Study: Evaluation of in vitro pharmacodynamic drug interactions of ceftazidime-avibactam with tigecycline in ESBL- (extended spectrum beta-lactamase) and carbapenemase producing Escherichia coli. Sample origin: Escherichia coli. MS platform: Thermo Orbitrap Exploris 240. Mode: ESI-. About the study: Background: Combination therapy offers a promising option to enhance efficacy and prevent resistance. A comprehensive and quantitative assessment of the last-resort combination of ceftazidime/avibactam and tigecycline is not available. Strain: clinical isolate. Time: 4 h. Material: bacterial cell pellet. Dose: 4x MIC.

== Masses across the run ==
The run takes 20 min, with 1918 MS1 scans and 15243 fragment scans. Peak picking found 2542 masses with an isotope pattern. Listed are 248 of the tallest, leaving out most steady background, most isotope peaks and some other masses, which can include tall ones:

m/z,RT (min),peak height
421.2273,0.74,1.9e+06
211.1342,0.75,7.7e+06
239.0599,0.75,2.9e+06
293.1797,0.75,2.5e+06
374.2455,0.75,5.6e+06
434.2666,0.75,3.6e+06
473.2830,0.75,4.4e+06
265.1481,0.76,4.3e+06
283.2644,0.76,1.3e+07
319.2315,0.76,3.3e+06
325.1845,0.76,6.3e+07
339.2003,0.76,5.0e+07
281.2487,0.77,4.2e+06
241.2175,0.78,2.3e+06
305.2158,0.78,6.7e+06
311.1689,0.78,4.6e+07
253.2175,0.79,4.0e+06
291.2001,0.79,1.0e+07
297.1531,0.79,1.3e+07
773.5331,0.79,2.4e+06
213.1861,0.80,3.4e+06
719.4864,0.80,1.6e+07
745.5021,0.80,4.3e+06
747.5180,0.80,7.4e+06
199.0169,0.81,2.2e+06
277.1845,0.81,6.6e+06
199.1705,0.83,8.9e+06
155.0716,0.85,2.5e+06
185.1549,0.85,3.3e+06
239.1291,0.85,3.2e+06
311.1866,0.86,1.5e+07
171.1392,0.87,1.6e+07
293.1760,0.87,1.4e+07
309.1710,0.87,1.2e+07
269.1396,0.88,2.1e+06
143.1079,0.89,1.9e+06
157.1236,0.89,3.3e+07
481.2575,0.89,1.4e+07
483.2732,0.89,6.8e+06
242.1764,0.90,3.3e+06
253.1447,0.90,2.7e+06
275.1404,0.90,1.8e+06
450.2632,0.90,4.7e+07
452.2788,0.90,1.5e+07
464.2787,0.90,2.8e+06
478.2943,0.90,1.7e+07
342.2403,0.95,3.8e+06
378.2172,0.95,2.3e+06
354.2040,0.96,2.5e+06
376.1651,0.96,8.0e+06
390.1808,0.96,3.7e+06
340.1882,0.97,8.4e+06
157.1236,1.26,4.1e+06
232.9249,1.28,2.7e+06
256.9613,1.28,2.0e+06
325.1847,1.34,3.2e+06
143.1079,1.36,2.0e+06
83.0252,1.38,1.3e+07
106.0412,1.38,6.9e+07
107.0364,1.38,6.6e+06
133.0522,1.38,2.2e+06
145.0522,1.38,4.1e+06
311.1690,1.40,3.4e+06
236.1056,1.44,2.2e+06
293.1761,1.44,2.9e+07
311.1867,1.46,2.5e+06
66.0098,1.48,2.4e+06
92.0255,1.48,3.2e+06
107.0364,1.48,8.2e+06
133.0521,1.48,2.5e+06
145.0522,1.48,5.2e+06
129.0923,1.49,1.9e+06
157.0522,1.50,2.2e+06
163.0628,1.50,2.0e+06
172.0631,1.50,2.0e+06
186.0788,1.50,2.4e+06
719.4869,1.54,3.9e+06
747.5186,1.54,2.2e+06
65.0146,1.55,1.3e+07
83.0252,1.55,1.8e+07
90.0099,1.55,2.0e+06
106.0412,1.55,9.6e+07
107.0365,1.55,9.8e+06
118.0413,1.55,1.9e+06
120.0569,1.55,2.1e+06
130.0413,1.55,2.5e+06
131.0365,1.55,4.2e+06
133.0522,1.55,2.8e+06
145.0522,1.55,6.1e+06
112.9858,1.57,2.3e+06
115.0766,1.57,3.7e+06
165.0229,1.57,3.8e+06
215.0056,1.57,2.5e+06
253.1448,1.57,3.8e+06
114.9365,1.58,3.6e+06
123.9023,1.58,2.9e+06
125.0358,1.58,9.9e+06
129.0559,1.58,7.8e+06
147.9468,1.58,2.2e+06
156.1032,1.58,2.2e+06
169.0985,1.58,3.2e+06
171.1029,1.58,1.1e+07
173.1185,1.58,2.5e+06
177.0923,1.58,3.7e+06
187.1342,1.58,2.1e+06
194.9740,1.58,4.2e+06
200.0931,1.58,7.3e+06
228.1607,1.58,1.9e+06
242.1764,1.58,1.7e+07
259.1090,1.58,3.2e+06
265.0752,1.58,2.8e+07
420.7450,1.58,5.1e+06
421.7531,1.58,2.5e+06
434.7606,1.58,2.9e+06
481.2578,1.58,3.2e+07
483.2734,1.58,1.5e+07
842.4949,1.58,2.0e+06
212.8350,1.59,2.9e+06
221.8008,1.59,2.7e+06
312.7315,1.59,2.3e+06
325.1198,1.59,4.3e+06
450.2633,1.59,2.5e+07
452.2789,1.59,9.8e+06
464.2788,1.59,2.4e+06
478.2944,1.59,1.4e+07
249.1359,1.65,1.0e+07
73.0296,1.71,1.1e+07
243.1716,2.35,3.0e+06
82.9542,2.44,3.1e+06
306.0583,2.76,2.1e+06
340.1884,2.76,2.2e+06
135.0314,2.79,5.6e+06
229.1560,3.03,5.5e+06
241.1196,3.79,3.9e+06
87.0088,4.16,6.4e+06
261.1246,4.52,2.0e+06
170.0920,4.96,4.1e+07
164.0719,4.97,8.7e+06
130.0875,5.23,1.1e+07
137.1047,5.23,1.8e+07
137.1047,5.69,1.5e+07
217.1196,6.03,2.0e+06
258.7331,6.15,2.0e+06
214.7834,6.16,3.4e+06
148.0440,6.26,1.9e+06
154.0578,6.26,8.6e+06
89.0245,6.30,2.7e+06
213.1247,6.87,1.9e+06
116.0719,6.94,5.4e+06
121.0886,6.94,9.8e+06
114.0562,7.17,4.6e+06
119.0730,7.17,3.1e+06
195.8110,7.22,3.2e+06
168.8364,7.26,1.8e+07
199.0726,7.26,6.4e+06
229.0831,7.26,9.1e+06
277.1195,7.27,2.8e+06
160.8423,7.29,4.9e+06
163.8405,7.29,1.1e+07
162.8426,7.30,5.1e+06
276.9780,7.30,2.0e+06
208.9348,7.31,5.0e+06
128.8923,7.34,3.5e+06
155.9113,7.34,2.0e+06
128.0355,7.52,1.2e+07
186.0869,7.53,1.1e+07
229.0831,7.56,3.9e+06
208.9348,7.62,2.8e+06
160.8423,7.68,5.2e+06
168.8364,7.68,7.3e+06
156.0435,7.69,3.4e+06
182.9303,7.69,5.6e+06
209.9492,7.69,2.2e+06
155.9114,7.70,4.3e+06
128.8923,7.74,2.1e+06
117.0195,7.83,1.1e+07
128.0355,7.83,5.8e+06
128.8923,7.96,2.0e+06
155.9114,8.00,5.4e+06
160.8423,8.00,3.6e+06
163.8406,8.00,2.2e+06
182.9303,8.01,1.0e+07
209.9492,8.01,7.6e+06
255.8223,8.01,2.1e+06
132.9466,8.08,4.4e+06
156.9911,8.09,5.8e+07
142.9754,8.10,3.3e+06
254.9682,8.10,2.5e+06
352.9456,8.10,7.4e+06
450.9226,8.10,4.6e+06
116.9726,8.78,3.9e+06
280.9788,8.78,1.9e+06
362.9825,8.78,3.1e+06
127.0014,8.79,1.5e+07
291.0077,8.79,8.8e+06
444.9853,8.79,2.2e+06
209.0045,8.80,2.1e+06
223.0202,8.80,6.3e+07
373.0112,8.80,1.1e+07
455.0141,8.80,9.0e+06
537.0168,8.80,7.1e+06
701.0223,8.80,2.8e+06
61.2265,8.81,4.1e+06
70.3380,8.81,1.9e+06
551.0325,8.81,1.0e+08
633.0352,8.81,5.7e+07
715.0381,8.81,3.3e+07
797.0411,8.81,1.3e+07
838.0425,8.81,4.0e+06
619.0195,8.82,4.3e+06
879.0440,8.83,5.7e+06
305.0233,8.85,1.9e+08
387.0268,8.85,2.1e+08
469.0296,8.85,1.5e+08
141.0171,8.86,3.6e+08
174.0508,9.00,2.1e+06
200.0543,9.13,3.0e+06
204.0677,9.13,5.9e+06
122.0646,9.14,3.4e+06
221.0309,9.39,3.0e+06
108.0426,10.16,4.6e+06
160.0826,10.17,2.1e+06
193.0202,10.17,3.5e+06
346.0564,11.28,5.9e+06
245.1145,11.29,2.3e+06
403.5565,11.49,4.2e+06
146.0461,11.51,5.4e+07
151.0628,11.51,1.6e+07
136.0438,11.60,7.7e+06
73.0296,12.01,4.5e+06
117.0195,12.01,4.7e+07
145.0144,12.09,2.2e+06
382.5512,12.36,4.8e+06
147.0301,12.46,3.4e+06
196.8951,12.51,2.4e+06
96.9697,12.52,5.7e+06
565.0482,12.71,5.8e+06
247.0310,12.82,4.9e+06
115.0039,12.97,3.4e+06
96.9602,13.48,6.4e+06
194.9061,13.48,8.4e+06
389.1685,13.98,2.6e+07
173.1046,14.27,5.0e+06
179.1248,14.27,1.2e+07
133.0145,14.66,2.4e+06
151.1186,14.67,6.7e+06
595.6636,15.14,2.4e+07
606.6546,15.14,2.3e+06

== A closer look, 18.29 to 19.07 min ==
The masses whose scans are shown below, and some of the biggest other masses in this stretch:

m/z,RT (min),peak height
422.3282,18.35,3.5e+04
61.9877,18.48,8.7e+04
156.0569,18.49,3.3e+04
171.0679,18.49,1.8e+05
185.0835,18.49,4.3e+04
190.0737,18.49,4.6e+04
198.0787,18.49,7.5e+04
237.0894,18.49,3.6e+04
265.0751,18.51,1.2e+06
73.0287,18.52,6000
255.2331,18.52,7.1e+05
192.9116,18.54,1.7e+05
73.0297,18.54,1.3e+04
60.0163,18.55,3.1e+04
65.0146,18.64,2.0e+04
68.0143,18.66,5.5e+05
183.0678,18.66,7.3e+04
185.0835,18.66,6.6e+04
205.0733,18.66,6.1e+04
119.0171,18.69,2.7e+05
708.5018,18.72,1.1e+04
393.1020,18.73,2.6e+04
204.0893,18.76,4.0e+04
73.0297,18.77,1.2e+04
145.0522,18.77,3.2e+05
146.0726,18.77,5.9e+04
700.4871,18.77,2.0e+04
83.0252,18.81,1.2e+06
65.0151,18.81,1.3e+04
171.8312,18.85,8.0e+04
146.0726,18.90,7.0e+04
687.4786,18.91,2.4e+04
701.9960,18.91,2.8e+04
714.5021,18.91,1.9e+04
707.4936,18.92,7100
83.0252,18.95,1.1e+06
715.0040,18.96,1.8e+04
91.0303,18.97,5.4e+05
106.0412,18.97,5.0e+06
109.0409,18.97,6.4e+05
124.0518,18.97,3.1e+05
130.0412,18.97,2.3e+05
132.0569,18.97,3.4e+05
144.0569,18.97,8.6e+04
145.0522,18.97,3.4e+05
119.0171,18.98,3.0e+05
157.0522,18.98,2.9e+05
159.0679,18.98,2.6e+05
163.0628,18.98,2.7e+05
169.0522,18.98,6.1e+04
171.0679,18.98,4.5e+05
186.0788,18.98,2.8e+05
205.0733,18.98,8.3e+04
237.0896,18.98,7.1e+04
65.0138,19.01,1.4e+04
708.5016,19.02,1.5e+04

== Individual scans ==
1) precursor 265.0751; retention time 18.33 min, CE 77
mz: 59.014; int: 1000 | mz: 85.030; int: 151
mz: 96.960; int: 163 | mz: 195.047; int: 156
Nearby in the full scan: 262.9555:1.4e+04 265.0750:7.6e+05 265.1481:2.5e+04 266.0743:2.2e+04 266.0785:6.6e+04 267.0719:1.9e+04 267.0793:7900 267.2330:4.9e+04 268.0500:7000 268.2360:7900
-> Ion formula C10H17O6S-; adduct and structure open. A better scan would help confirm this. Estimated probability 0.90.
Peaks: 96.960 HO4S- (C10H16O2 lost) | 85.030 C4H5O2- (C6H12O4S lost) | 59.014 C2H3O2-

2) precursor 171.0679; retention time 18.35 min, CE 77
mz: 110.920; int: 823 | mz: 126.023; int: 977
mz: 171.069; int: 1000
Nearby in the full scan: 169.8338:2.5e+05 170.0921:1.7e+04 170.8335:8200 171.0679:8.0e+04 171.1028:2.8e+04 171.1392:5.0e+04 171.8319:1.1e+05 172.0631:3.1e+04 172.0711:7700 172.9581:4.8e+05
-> C9H7N4-; most likely C9H8N4 as [M-H]-. No structure assigned. A better scan would help confirm this. Estimated probability 0.83. The spectrum may be mixed.

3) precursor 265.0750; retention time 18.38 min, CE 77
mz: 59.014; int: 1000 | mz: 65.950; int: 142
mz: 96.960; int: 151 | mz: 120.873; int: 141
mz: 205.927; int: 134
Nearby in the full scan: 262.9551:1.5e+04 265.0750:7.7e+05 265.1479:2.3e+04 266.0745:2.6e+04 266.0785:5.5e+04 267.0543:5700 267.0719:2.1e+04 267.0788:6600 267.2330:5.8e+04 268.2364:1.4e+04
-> Ion formula C10H17O6S-; adduct and structure open. A better scan would help confirm this. Estimated probability 0.95.
Peaks: 96.960 HO4S- (C10H16O2 lost) | 59.014 C2H3O2-

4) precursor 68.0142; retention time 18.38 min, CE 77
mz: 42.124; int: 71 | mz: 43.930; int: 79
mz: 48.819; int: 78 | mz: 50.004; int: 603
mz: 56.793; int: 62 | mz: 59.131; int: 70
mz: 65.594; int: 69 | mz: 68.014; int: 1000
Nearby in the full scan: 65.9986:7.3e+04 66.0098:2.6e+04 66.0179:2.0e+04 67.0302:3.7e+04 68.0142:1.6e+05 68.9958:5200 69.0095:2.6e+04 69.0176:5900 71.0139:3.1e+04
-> C3H2NO-; most likely C3H3NO as [M-H]-. No structure assigned. A better scan would help confirm this. Estimated probability 0.85.
Peaks: 68.014 precursor | 50.004 C3N- (H2O lost)

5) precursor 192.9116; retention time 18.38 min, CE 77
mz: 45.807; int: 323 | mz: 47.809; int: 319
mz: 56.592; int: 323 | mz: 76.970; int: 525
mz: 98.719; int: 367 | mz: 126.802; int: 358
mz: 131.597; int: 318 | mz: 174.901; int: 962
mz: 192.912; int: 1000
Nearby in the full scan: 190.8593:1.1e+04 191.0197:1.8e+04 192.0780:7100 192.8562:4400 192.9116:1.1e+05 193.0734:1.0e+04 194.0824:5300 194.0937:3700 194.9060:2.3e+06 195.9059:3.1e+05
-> Likely inorganic or metal-containing ion. A better scan would help confirm this. Estimated probability 0.78.

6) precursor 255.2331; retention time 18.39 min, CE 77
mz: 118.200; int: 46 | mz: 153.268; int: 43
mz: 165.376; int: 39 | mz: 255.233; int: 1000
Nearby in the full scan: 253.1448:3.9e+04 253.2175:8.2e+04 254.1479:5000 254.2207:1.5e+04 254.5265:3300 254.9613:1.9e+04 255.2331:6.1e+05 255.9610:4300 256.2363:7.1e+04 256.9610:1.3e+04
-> Ion formula C16H31O2-; adduct and structure open. A better scan would help confirm this.

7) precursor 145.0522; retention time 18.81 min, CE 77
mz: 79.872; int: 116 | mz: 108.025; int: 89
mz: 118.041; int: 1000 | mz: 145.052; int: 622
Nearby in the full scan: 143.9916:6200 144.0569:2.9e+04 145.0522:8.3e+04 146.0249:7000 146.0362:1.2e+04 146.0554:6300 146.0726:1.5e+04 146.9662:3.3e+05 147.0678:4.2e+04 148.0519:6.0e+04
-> C7H5N4-; most likely C7H6N4 as [M-H]-. No structure assigned. Estimated probability 0.92.
Peaks: 145.052 precursor | 118.041 C6H4N3- (HCN lost)

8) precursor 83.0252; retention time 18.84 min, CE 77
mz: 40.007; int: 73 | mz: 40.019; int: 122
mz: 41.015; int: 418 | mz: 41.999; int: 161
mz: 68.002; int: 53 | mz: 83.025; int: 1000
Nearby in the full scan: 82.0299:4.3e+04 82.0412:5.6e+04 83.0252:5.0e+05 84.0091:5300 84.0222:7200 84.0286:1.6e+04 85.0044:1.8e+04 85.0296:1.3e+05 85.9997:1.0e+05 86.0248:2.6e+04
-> Ion formula C3H3N2O-; adduct and structure open. Estimated probability 1.00.
Peaks: 83.025 precursor | 68.002 C2N2O-• | 41.999 CNO- (C2H3N lost) | 40.019 C2H2N- (HNCO lost)

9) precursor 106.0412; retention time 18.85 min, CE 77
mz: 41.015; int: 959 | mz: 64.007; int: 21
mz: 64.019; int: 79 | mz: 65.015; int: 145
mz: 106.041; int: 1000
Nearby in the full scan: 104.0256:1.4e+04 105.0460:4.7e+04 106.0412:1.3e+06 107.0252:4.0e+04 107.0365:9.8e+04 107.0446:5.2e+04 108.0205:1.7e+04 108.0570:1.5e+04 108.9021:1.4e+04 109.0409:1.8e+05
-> C5H4N3-; most likely C5H5N3 as [M-H]-. No structure assigned. Estimated probability 0.90.
Ranked candidates for C5H5N3 [M-H]-: 5-ethynyl-1H-imidazol-2-amine, C#Cc1cnc(N)[nH]1 0.10 | CC(CC#N)=NC#N (in silico) 0.04 | something else 0.86
Peaks: 106.041 precursor | 65.015 C3HN2- (C2H3N lost) | 64.019 C4H2N- (CH2N2 lost)

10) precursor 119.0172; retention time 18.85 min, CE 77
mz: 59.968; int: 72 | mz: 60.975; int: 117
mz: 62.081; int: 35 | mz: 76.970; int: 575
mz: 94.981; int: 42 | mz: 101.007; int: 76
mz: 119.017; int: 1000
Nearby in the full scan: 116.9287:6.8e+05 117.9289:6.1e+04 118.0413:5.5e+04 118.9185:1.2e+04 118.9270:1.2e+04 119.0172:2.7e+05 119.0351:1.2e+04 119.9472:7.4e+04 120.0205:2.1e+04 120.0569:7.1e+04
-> Tentative composition C4H7O2S-. Estimated probability 0.51. Class: Sulfonyls.
Peaks: 119.017 precursor | 101.007 C4H5OS- (H2O lost) | 76.970 CHO2S- (C3H6 lost) | 60.975 CHOS- (C3H6O lost)

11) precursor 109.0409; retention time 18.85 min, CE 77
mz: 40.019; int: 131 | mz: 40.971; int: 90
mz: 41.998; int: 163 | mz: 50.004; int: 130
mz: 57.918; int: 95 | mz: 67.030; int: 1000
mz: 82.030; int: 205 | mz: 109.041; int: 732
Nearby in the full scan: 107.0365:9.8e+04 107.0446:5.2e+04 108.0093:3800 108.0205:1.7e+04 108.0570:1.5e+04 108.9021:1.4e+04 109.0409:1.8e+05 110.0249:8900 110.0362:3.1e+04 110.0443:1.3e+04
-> C5H5N2O-; most likely C5H6N2O as [M-H]-. No structure assigned. Estimated probability 0.97.
Ranked candidates for C5H6N2O [M-H]-: N-[(Z)-2-cyanoethenyl]acetamide, CC(=O)NC=CC#N 0.29 | N-(1-cyanoethenyl)acetamide, C=C(C#N)NC(C)=O 0.08 | something else 0.63
Peaks: 109.041 precursor | 82.030 C4H4NO- (HCN lost) | 67.030 C3H3N2- (C2H2O lost) | 50.004 C3N- (C2H5NO lost) | 41.998 CNO- (C4H5N lost) | 40.019 C2H2N- (C3H3NO lost)

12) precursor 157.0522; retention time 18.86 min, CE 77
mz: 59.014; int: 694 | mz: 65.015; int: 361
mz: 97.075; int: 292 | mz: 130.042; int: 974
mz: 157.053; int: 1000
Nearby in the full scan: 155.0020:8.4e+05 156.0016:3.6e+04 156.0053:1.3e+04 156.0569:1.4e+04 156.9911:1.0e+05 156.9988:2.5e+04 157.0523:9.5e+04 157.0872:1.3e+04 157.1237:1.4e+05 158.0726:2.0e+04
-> C8H5N4-; most likely C8H6N4 as [M-H]-. No structure assigned. Estimated probability 0.91.
Ranked candidates for C8H6N4 [M-H]-: [3-(cyanoamino)phenyl]cyanamide, N#CNc1cccc(NC#N)c1 0.03 | [2-(cyanoamino)phenyl]cyanamide, N#CNc1ccccc1NC#N 0.03 | quinoxaline-2,3-diimine, N=C1N=c2ccccc2=NC1=N 0.03 | [4-(cyanoamino)phenyl]cyanamide, N#CNc1ccc(NC#N)cc1 0.03 | something else 0.88
Peaks: 157.053 precursor | 130.042 C7H4N3- (HCN lost) | 65.015 C3HN2- (C5H4N2 lost)

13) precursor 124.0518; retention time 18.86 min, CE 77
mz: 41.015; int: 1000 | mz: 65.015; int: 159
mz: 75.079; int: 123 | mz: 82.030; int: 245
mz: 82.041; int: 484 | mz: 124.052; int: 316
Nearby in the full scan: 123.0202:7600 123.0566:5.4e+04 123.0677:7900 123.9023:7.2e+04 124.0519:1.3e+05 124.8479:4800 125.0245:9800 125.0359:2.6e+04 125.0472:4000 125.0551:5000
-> Ion formula C5H6N3O-; adduct and structure open. Estimated probability 1.00.
Peaks: 124.052 precursor | 82.041 C3H4N3- (C2H2O lost) | 82.030 C4H4NO- (CH2N2 lost) | 65.015 C3HN2- (C2H5NO lost)

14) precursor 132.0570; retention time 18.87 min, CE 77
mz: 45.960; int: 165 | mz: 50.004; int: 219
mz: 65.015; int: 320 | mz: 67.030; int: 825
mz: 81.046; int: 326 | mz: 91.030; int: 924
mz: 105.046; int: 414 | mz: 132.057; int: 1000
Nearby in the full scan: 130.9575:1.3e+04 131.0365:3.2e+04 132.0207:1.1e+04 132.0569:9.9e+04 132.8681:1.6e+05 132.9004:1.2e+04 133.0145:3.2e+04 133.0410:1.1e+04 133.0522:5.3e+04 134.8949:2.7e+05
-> Ion formula C7H6N3-; adduct and structure open. Estimated probability 1.00.
Peaks: 132.057 precursor | 105.046 C6H5N2- (HCN lost) | 91.030 C5H3N2- (C2H3N lost) | 67.030 C3H3N2- (C4H3N lost) | 65.015 C3HN2- (C4H5N lost) | 50.004 C3N- (C4H6N2 lost)

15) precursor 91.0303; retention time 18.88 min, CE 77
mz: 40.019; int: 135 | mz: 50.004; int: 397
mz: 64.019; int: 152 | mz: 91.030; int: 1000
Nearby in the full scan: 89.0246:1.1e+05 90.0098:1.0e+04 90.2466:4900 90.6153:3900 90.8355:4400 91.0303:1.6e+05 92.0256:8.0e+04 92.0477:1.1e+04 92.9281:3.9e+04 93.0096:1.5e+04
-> Ion formula C5H3N2-; adduct and structure open. Estimated probability 1.00.
Peaks: 91.030 precursor | 64.019 C4H2N- (HCN lost) | 50.004 C3N- (C2H3N lost)

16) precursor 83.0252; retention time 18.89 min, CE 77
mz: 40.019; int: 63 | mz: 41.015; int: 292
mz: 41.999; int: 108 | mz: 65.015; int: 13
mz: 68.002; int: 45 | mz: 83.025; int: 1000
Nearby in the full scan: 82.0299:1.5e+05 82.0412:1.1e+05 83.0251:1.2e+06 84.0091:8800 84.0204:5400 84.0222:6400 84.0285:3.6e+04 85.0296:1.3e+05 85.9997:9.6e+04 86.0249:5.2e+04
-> Ion formula C3H3N2O-; adduct and structure open. Estimated probability 1.00.
Peaks: 83.025 precursor | 68.002 C2N2O-• | 65.015 C3HN2- (H2O lost) | 41.999 CNO- (C2H3N lost) | 40.019 C2H2N- (HNCO lost)

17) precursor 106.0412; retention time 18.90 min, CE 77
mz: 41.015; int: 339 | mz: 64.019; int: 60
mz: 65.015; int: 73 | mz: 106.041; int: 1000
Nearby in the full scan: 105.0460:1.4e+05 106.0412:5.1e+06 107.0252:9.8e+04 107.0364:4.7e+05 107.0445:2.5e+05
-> C5H4N3-; most likely C5H5N3 as [M-H]-. No structure assigned. Estimated probability 0.90.
Ranked candidates for C5H5N3 [M-H]-: 5-ethynyl-1H-imidazol-2-amine, C#Cc1cnc(N)[nH]1 0.10 | CC(CC#N)=NC#N (in silico) 0.04 | something else 0.86
Peaks: 106.041 precursor | 65.015 C3HN2- (C2H3N lost) | 64.019 C4H2N- (CH2N2 lost)

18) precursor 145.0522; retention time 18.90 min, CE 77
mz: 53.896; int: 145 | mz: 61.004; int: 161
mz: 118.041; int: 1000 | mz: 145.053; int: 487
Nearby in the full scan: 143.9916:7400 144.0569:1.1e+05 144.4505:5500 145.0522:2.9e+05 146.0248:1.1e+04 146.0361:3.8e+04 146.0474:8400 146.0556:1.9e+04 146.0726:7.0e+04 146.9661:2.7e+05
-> C7H5N4-; most likely C7H6N4 as [M-H]-. No structure assigned. Estimated probability 0.92.
Peaks: 145.053 precursor | 118.041 C6H4N3- (HCN lost)

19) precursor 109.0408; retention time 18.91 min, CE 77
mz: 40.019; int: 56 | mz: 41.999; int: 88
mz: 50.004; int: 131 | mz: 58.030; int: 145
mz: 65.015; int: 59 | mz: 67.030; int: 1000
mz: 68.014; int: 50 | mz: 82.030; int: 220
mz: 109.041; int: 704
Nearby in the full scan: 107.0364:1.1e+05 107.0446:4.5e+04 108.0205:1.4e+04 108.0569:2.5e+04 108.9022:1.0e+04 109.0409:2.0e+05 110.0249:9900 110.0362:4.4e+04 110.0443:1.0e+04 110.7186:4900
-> C5H5N2O-; most likely C5H6N2O as [M-H]-. No structure assigned. Estimated probability 0.99.
Ranked candidates for C5H6N2O [M-H]-: N-[(Z)-2-cyanoethenyl]acetamide, CC(=O)NC=CC#N 0.30 | N-(1-cyanoethenyl)acetamide, C=C(C#N)NC(C)=O 0.08 | something else 0.62
Peaks: 109.041 precursor | 82.030 C4H4NO- (HCN lost) | 68.014 C3H2NO- (C2H3N lost) | 67.030 C3H3N2- (C2H2O lost) | 65.015 C3HN2- (C2H4O lost) | 50.004 C3N- (C2H5NO lost) | 41.999 CNO- (C4H5N lost) | 40.019 C2H2N- (C3H3NO lost)

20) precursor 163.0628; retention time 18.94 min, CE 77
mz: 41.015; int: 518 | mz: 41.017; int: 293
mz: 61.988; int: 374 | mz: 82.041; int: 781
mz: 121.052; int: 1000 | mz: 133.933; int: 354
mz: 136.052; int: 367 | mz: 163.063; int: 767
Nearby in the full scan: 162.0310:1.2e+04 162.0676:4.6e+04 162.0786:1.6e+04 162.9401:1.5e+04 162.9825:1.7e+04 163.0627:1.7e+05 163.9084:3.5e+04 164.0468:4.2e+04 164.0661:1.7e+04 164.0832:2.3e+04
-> Ion formula C7H7N4O-; adduct and structure open. Estimated probability 1.00.
Peaks: 163.063 precursor | 136.052 C6H6N3O- (HCN lost) | 121.052 C5H5N4- (C2H2O lost) | 82.041 C3H4N3- (C4H3NO lost)

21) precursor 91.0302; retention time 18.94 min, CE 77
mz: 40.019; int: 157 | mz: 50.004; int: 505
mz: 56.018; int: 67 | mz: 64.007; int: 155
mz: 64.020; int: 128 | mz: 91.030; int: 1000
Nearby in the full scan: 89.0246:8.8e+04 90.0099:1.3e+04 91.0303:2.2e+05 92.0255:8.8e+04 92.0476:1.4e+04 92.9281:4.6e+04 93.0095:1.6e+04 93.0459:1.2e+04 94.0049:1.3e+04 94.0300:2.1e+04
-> Ion formula C5H3N2-; adduct and structure open. Estimated probability 1.00.
Peaks: 91.030 precursor | 64.020 C4H2N- (HCN lost) | 64.007 C3N2-• | 50.004 C3N- (C2H3N lost)

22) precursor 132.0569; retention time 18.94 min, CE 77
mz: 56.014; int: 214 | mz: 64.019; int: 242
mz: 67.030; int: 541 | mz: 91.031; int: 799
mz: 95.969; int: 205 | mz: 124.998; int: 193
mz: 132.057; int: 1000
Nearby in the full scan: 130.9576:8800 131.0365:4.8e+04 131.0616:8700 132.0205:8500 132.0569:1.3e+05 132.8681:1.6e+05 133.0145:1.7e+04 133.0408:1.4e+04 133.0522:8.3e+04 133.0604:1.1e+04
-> C7H6N3-; most likely C7H7N3 as [M-H]-. No structure assigned. Estimated probability 0.97.
Ranked candidates for C7H7N3 [M-H]-: 3-(cyanomethyl)pentanedinitrile, N#CCC(CC#N)CC#N 0.06 | 5-ethynyl-2-methylpyrimidin-4-amine, C#Cc1cnc(C)nc1N 0.04 | something else 0.90
Peaks: 132.057 precursor | 91.031 C5H3N2- (C2H3N lost) | 67.030 C3H3N2- (C4H3N lost) | 64.019 C4H2N- (C3H4N2 lost)

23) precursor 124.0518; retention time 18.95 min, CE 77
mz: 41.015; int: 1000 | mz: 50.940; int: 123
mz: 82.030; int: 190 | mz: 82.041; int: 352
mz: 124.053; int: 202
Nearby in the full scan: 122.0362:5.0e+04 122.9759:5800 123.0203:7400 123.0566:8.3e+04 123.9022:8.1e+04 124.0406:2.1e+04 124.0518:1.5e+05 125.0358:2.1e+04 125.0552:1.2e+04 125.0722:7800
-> C5H6N3O-; most likely C5H7N3O as [M-H]-. No structure assigned. Estimated probability 0.97.
Ranked candidates for C5H7N3O [M-H]-: CC1=NC(=N)NC(=O)C1 (in silico) 0.06 | 6-amino-2-imino-3H-pyridin-4-ol, N=C1CC(O)=CC(N)=N1 0.04 | something else 0.90
Peaks: 124.053 precursor | 82.041 C3H4N3- (C2H2O lost) | 82.030 C4H4NO- (CH2N2 lost)

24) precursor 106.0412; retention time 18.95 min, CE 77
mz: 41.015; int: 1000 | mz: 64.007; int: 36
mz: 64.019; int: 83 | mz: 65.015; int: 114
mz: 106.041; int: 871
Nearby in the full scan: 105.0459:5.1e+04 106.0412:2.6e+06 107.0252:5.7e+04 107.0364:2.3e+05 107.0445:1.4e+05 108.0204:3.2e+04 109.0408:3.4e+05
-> C5H4N3-; most likely C5H5N3 as [M-H]-. No structure assigned. Estimated probability 0.90.
Ranked candidates for C5H5N3 [M-H]-: 5-ethynyl-1H-imidazol-2-amine, C#Cc1cnc(N)[nH]1 0.10 | CC(CC#N)=NC#N (in silico) 0.04 | something else 0.86
Peaks: 106.041 precursor | 65.015 C3HN2- (C2H3N lost) | 64.019 C4H2N- (CH2N2 lost)

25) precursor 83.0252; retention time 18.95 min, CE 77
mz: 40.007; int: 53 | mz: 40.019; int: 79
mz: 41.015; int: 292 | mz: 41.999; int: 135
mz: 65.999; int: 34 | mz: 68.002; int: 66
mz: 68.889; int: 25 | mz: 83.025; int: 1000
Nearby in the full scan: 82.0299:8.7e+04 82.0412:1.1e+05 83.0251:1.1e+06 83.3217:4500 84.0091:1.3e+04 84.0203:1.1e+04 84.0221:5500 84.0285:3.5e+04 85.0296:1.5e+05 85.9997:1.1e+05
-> Ion formula C3H3N2O-; adduct and structure open. Estimated probability 1.00.
Peaks: 83.025 precursor | 68.002 C2N2O-• | 65.999 C3NO- (NH3 lost) | 41.999 CNO- (C2H3N lost) | 40.019 C2H2N- (HNCO lost)

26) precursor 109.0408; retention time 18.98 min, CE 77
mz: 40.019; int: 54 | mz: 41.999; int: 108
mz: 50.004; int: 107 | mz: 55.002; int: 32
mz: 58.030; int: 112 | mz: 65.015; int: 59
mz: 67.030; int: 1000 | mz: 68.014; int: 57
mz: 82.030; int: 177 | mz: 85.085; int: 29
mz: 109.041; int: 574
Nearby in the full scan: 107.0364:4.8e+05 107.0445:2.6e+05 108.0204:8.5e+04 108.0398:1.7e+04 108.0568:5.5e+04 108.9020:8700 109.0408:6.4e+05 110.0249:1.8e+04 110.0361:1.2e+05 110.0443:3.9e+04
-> C5H5N2O-; most likely C5H6N2O as [M-H]-. No structure assigned. Estimated probability 0.99.
Ranked candidates for C5H6N2O [M-H]-: N-[(Z)-2-cyanoethenyl]acetamide, CC(=O)NC=CC#N 0.30 | N-(1-cyanoethenyl)acetamide, C=C(C#N)NC(C)=O 0.08 | something else 0.62
Peaks: 109.041 precursor | 82.030 C4H4NO- (HCN lost) | 68.014 C3H2NO- (C2H3N lost) | 67.030 C3H3N2- (C2H2O lost) | 65.015 C3HN2- (C2H4O lost) | 50.004 C3N- (C2H5NO lost) | 41.999 CNO- (C4H5N lost) | 40.019 C2H2N- (C3H3NO lost)

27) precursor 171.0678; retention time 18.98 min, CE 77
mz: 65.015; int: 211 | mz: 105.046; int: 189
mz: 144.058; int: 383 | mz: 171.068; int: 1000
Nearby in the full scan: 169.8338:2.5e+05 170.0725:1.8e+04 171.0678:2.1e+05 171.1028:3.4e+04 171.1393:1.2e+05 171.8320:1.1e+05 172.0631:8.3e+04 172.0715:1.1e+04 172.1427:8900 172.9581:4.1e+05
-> Ion formula C9H7N4-; adduct and structure open. Estimated probability 1.00.
Peaks: 171.068 precursor | 144.058 C8H6N3- (HCN lost) | 105.046 C6H5N2- (C3H2N2 lost) | 65.015 C3HN2- (C6H6N2 lost)

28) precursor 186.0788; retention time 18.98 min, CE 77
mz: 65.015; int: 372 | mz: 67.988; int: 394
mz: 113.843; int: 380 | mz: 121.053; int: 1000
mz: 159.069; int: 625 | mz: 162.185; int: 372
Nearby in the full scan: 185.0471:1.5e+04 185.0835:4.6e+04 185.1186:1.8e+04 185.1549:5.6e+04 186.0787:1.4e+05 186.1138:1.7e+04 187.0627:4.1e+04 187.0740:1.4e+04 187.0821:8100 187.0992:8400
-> C9H8N5-; most likely C9H9N5 as [M-H]-. No structure assigned. Estimated probability 0.92.
Peaks: 159.069 C8H7N4- (HCN lost) | 121.053 C5H5N4- (C4H3N lost) | 65.015 C3HN2- (C6H7N3 lost)

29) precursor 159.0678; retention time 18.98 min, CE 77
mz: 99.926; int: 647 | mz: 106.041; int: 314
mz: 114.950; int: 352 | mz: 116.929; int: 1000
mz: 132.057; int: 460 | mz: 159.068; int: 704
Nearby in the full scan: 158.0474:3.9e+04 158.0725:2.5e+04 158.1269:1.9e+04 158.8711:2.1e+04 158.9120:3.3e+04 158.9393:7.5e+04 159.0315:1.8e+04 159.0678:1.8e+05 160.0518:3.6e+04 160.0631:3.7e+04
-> Ion formula C8H7N4-; adduct and structure open. A better scan would help confirm this. Much of the strong signal is not assigned to this ion.

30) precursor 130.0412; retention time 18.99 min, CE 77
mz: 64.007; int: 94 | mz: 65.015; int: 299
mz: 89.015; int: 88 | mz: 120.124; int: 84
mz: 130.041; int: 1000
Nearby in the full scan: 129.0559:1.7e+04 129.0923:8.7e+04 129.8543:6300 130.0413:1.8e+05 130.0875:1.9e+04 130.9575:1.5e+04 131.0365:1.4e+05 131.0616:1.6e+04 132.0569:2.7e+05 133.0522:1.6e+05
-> C7H4N3-; most likely C7H5N3 as [M-H]-. No structure assigned. Estimated probability 0.98. Class: Organonitrogen compounds.
Ranked candidates for C7H5N3 [M-H]-: 2-methylprop-1-ene-1,1,3-tricarbonitrile, CC(CC#N)=C(C#N)C#N 0.40 | 2-(1,3-dihydropyrrol-2-ylidene)propanedinitrile, N#CC(C#N)=C1CC=CN1 0.08 | but-2-ene-1,1,4-tricarbonitrile, N#CCC=CC(C#N)C#N 0.05 | something else 0.47
Peaks: 130.041 precursor | 65.015 C3HN2- (C4H3N lost) | 64.007 C3N2-•

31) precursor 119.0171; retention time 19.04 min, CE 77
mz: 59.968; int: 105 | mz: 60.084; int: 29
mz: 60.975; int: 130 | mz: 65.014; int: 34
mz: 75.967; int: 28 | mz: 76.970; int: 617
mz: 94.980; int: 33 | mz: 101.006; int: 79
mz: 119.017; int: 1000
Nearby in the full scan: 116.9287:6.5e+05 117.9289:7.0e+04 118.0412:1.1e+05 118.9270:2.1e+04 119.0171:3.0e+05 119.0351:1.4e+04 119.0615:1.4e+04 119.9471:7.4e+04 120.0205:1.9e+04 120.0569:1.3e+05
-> Tentative composition C4H7O2S-. Estimated probability 0.51. Class: Sulfonyls.
Peaks: 119.017 precursor | 101.006 C4H5OS- (H2O lost) | 76.970 CHO2S- (C3H6 lost) | 60.975 CHOS- (C3H6O lost)

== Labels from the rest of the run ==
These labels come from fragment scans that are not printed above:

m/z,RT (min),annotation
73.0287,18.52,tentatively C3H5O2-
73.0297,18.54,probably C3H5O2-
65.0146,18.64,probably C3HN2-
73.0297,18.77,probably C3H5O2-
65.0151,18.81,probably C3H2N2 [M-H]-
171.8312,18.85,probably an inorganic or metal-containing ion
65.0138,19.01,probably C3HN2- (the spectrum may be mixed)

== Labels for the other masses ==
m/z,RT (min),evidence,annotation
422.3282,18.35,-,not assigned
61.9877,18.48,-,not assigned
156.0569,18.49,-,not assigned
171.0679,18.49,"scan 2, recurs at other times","probably C9H8N4 [M-H]- (the spectrum may be mixed) (perhaps background, or a peak's tail)"
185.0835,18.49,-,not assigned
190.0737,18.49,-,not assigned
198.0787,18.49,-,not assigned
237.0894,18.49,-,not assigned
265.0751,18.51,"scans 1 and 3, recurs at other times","probably C10H17O6S- (perhaps background, or a peak's tail)"
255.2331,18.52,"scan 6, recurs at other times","probably C16H31O2- (perhaps background, or a peak's tail)"
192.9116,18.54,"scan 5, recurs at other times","probably an inorganic or metal-containing ion (perhaps background, or a peak's tail)"
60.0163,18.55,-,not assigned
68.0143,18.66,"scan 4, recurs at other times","probably C3H3NO [M-H]- (perhaps background, or a peak's tail)"
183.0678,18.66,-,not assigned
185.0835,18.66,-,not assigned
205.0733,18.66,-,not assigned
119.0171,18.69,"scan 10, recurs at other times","tentatively C4H7O2S- (perhaps background, or a peak's tail)"
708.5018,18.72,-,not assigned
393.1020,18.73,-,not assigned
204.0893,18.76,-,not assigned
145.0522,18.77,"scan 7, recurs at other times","probably C7H6N4 [M-H]- (perhaps background, or a peak's tail)"
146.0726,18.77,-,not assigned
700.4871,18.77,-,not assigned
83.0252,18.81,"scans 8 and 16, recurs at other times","C3H3N2O- (perhaps background, or a peak's tail)"
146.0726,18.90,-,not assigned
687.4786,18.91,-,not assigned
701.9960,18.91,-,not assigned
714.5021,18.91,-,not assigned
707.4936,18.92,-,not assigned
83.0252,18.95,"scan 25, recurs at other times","C3H3N2O- (perhaps background, or a peak's tail)"
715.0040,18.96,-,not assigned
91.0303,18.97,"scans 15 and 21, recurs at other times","C5H3N2- (perhaps background, or a peak's tail)"
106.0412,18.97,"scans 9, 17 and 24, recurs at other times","probably C5H5N3 [M-H]- (perhaps background, or a peak's tail)"
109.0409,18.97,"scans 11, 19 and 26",probably C5H6N2O [M-H]-
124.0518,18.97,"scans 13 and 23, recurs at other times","probably C5H7N3O [M-H]- (perhaps background, or a peak's tail)"
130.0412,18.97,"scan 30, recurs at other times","probably C7H5N3 [M-H]- (perhaps background, or a peak's tail)"
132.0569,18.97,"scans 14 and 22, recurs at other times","probably C7H7N3 [M-H]- (perhaps background, or a peak's tail)"
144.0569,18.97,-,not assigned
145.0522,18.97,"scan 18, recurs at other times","probably C7H6N4 [M-H]- (perhaps background, or a peak's tail)"
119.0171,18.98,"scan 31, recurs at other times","tentatively C4H7O2S- (perhaps background, or a peak's tail)"
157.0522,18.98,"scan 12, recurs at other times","probably C8H6N4 [M-H]- (perhaps background, or a peak's tail)"
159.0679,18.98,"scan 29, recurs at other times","probably C8H7N4- (the spectrum may be mixed) (perhaps background, or a peak's tail)"
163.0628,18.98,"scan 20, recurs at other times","C7H7N4O- (perhaps background, or a peak's tail)"
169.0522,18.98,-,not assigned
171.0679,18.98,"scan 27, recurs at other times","C9H7N4- (perhaps background, or a peak's tail)"
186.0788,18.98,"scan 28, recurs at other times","probably C9H9N5 [M-H]- (perhaps background, or a peak's tail)"
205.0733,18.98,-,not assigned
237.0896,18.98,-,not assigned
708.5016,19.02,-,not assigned